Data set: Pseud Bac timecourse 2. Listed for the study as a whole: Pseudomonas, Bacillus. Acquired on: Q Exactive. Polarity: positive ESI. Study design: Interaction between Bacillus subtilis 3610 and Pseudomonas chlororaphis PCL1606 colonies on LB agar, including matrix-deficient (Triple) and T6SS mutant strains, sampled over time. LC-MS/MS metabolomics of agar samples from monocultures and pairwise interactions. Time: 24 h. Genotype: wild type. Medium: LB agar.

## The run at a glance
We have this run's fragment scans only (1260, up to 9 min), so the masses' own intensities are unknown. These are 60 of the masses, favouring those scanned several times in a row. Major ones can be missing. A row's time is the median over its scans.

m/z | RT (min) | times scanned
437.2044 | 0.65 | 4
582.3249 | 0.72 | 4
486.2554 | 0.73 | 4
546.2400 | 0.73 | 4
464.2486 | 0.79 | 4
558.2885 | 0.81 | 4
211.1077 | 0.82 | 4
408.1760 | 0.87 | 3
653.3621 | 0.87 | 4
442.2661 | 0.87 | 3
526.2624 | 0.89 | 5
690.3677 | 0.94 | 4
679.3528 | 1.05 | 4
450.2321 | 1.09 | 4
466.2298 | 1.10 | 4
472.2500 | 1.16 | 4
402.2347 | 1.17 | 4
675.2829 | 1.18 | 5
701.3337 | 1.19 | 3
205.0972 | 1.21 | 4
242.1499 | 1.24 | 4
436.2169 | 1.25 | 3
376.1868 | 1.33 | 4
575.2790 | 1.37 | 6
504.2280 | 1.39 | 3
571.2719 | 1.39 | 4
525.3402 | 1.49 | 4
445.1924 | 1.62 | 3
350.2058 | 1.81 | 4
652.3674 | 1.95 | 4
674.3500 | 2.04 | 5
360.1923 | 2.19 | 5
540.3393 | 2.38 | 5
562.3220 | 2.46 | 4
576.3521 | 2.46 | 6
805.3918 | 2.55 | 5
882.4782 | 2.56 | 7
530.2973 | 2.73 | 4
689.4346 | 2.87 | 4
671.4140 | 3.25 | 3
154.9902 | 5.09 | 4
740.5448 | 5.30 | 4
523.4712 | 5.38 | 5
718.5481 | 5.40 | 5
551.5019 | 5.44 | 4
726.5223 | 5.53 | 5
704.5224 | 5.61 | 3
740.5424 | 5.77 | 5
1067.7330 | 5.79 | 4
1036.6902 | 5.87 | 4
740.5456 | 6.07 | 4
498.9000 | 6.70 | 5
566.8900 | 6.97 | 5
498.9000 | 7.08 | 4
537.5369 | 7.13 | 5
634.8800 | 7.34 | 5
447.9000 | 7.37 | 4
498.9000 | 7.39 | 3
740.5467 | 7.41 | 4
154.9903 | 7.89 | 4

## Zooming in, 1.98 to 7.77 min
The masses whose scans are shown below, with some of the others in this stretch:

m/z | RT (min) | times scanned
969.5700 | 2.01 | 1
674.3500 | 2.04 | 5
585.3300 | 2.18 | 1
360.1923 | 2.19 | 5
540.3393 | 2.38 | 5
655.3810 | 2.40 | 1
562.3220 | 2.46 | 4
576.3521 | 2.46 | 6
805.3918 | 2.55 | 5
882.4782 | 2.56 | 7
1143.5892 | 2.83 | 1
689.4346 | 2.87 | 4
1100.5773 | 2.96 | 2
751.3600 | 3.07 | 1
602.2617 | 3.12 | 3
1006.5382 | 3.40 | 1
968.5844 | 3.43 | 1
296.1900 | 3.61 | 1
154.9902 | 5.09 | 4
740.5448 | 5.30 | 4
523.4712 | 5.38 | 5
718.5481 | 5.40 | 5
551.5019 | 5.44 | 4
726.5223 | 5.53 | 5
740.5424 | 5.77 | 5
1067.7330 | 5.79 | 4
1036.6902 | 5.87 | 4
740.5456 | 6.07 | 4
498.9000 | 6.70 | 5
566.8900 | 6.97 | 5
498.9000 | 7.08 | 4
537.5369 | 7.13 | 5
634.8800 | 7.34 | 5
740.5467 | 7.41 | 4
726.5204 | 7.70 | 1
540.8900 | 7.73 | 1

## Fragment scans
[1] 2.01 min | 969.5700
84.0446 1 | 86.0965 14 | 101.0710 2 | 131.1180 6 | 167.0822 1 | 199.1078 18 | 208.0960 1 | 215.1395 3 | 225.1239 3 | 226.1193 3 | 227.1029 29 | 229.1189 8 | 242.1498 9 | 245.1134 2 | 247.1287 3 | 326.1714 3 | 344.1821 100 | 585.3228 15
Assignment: Fragments with one fitting formula: 131.1180 C6H15N2O+, 86.0965 C5H12N+.

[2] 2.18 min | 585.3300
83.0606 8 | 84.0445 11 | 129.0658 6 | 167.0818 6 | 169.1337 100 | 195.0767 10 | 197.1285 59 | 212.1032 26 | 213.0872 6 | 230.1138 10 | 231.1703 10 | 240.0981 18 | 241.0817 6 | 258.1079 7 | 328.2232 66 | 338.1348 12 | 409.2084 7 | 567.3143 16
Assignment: Fragments with one fitting formula: 169.1337 C9H17N2O+, 167.0818 C8H11N2O2+, 129.0658 C5H9N2O2+, 84.0445 C4H6NO+, 83.0606 C4H7N2+.

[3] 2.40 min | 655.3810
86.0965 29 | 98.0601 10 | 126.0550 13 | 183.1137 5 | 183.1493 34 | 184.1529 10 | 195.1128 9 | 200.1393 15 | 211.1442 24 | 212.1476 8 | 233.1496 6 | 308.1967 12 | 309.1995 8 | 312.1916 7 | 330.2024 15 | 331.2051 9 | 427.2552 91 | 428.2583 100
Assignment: Fragments with one fitting formula: 126.0550 C6H8NO2+, 98.0601 C5H8NO+, 86.0965 C5H12N+.

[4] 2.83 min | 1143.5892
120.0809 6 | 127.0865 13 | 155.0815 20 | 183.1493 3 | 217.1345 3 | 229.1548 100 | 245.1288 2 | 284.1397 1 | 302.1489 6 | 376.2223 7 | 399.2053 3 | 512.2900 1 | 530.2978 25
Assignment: Fragments with one fitting formula: 155.0815 C7H11N2O2+, 127.0865 C6H11N2O+, 120.0809 C8H10N+.

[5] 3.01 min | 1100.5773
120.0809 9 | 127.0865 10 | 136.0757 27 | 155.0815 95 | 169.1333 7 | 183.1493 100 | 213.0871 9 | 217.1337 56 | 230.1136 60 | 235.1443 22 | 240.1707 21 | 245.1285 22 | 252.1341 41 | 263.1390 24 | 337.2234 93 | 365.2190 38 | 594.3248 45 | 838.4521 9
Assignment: Tentatively CCC(C)C(NC(=O)C1CCCN1C(=O)CNC(=O)C1CCCN1C(=O)C(Cc1ccccc1)NC(=O)C1CCCN1C(=O)C(Cc1ccc(O)cc1)NC(=O)C(N)C(C)C)C(=O)N1CCCC1C(=O)NC(CC(N)=O)C(=O)O or a related isomer (C55H77N11O13, [M+H]+). Estimated probability 0.51.
Fragment ions: 120.0809 C8H10N+ | 127.0865 C6H11N2O+ | 136.0757 C8H10NO+ | 155.0815 C7H11N2O2+ | 169.1333 C9H17N2O+ | 183.1493 C10H19N2O+ | 213.0871 C9H13N2O4+ | 217.1337 C13H17N2O+ | 230.1136 C9H16N3O4+ | 235.1443 C13H19N2O2+ | 240.1707 C12H22N3O2+ | 245.1285 C14H17N2O2+ | 252.1341 C12H18N3O3+ | 263.1390 C14H19N2O3+ | 337.2234 C17H29N4O3+
Ranked candidates for C55H77N11O13 [M+H]+: 0.20 CCC(C)C(NC(=O)C1CCCN1C(=O)CNC(=O)C1CCCN1C(=O)C(Cc1ccccc1)NC(=O)C1CCCN1C(=O)C(Cc1ccc(O)cc1)NC(=O)C(N)C(C)C)C(=O)N1CCCC1C(=O)NC(CC(N)=O)C(=O)O | 0.80 not listed

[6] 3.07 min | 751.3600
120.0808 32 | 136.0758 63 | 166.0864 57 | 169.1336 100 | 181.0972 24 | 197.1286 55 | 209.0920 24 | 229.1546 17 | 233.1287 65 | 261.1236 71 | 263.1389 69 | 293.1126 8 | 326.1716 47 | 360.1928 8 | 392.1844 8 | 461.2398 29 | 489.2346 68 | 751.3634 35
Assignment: Fragments with one fitting formula: 169.1336 C9H17N2O+, 166.0864 C9H12NO2+, 136.0758 C8H10NO+, 120.0808 C8H10N+.

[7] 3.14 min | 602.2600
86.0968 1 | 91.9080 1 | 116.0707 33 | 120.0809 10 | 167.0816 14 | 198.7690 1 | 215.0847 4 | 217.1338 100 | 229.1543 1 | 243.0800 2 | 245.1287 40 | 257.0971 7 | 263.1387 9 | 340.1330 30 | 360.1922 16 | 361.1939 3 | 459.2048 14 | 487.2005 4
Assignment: Fragments with one fitting formula: 167.0816 C8H11N2O2+, 120.0809 C8H10N+, 116.0707 C5H10NO2+.

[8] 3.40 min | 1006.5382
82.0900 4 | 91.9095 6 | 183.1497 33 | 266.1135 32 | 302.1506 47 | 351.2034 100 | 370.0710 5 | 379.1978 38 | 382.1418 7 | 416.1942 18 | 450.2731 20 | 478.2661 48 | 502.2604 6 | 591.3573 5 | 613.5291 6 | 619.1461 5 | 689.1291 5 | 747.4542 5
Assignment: Likely formula C49H77N9O11 ([M+K]+, ion C49H77KN9O11+). Another ion of the same compound would help confirm this. Estimated probability 0.79.
Fragment ions: 183.1497 C10H19N2O+ | 302.1506 C16H20N3O3+

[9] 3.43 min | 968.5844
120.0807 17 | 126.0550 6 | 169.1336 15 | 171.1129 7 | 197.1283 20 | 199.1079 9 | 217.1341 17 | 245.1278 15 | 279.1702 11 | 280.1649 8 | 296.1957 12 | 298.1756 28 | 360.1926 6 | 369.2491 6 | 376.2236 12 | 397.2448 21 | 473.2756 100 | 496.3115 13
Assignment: Comes out with scan 8, and the two masses fit one molecule, C49H77N9O11, as [M+K]+ there and [M+H]+ here. Tentatively CC(C)CC(NC(=O)C(Cc1ccccc1)NC(=O)C1CCCN1C(=O)C1CCCN1C(=O)C(NC(=O)C(NC(=O)C(NC(=O)C1CCCN1C(=O)C(N)C(C)O)C(C)C)C(C)C)C(C)C)C(=O)O or a related isomer (C49H77N9O11, [M+H]+). Estimated probability 0.51. Likely class: Polypeptides.
Fragment ions: 120.0807 C8H10N+ | 126.0550 C6H8NO2+ | 169.1336 C9H17N2O+ | 171.1129 C8H15N2O2+ | 197.1283 C10H17N2O2+ | 199.1079 C9H15N2O3+ | 217.1341 C13H17N2O+ | 245.1278 C14H17N2O2+ | 279.1702 C15H23N2O3+ | 280.1649 C14H22N3O3+ | 296.1957 C13H24N6O2+• | 298.1756 C14H24N3O4+
Ranked candidates for C49H77N9O11 [M+H]+: 0.29 CC(C)CC(NC(=O)C(Cc1ccccc1)NC(=O)C1CCCN1C(=O)C1CCCN1C(=O)C(NC(=O)C(NC(=O)C(NC(=O)C1CCCN1C(=O)C(N)C(C)O)C(C)C)C(C)C)C(C)C)C(=O)O | 0.71 not listed

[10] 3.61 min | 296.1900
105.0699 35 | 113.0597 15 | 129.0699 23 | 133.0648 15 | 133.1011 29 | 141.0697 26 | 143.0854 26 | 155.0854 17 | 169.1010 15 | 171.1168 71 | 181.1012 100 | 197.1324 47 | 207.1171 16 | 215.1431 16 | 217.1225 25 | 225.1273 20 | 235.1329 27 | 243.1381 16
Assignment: Fragments with one fitting formula: 133.1011 C10H13+, 105.0699 C8H9+.

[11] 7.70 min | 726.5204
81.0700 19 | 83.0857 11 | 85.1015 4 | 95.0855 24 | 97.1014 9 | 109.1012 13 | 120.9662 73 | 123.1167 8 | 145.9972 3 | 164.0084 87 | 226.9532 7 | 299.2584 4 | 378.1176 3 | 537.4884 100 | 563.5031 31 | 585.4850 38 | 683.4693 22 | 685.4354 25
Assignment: Fragments with one fitting formula: 123.1167 C9H15+, 109.1012 C8H13+, 97.1014 C7H13+, 95.0855 C7H11+, 83.0857 C6H11+, 81.0700 C6H9+.

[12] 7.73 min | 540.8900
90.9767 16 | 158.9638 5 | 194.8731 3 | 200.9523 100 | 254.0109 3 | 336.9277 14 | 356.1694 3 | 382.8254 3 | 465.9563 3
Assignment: Reads as inorganic or metal-containing ion. Estimated probability 0.80.

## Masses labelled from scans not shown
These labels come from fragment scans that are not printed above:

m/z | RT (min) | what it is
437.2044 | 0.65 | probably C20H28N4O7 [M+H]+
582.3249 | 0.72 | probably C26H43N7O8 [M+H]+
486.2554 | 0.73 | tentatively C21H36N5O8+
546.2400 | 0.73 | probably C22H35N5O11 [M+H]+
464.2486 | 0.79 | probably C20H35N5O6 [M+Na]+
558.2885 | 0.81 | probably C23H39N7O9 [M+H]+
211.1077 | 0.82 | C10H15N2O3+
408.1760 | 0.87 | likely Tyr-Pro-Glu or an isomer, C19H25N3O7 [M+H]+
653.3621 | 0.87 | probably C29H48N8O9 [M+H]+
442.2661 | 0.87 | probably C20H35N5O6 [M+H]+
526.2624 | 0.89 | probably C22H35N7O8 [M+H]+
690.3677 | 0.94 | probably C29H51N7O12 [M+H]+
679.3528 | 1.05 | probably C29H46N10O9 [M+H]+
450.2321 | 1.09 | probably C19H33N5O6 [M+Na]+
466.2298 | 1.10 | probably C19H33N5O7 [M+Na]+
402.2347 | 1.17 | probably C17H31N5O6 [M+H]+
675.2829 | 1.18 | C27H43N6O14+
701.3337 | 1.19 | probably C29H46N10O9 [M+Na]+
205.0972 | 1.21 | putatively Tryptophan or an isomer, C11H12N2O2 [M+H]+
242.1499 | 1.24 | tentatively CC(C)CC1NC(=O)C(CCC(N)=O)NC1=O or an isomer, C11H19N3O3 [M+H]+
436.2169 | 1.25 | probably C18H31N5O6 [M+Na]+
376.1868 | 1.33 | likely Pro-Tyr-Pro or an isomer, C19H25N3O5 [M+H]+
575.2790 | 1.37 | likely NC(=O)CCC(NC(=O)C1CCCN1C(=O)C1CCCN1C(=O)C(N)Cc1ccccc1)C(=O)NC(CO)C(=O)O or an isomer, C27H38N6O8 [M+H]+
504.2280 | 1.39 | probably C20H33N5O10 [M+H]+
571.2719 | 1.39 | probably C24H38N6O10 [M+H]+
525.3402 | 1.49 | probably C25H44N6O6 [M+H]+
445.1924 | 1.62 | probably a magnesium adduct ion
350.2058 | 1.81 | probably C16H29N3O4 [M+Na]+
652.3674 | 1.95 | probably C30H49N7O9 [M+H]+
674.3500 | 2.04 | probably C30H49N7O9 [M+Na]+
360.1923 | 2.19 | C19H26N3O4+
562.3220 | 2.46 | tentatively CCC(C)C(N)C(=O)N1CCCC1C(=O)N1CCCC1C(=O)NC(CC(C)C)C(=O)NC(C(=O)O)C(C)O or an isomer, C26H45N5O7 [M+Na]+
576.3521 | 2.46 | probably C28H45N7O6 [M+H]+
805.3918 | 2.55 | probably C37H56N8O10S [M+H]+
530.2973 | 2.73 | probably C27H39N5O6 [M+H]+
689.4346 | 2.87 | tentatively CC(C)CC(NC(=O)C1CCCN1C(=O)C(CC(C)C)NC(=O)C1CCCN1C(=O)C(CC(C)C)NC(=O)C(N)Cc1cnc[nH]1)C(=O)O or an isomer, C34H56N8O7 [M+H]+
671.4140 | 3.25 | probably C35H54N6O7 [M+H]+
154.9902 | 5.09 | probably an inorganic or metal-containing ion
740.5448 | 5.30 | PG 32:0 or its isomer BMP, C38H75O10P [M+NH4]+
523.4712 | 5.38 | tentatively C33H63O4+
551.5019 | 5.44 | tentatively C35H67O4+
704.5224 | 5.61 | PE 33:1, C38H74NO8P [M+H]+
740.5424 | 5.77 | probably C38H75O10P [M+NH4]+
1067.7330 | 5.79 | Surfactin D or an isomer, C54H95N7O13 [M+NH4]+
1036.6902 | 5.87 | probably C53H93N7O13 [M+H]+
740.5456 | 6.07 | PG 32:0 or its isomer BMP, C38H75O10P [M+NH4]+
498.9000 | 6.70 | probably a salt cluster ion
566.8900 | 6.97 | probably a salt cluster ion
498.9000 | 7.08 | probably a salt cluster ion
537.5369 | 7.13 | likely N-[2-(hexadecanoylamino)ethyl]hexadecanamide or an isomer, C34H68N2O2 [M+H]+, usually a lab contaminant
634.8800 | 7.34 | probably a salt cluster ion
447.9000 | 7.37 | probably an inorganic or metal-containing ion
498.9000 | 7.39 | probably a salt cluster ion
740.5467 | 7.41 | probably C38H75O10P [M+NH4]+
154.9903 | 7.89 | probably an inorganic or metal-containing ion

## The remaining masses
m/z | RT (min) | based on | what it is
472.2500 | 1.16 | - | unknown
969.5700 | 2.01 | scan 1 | unknown
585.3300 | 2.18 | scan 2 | unknown
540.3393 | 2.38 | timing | probably [M+H]+ of the molecule that gives 562.3220 (C26H45N5O7)
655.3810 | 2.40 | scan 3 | unknown
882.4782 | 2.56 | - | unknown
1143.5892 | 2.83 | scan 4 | unknown
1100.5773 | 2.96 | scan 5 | tentatively CCC(C)C(NC(=O)C1CCCN1C(=O)CNC(=O)C1CCCN1C(=O)C(Cc1ccccc1)NC(=O)C1CCCN1C(=O)C(Cc1ccc(O)cc1)NC(=O)C(N)C(C)C)C(=O)N1CCCC1C(=O)NC(CC(N)=O)C(=O)O or an isomer, C55H77N11O13 [M+H]+
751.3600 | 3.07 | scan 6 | unknown
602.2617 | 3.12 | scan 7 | unknown
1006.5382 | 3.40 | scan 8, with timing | probably [M+K]+ of the molecule that gives 968.5844 (C49H77N9O11)
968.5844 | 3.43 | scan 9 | tentatively CC(C)CC(NC(=O)C(Cc1ccccc1)NC(=O)C1CCCN1C(=O)C1CCCN1C(=O)C(NC(=O)C(NC(=O)C(NC(=O)C1CCCN1C(=O)C(N)C(C)O)C(C)C)C(C)C)C(C)C)C(=O)O or an isomer, C49H77N9O11 [M+H]+
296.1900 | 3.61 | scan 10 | unknown
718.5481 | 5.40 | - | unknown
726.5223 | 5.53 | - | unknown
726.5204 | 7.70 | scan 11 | unknown
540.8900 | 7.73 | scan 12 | probably an inorganic or metal-containing ion

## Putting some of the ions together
- At 2.46 min, 2 masses probably come from one molecule, tentatively CCC(C)C(N)C(=O)N1CCCC1C(=O)N1CCCC1C(=O)NC(CC(C)C)C(=O)NC(C(=O)O)C(C)O or an isomer (C26H45N5O7): 562.3220 [M+Na]+ and 540.3393 [M+H]+.
- At 3.43 min, 2 masses probably come from one molecule, tentatively CC(C)CC(NC(=O)C(Cc1ccccc1)NC(=O)C1CCCN1C(=O)C1CCCN1C(=O)C(NC(=O)C(NC(=O)C(NC(=O)C1CCCN1C(=O)C(N)C(C)O)C(C)C)C(C)C)C(C)C)C(=O)O or an isomer (C49H77N9O11): 968.5844 [M+H]+ and 1006.5382 [M+K]+.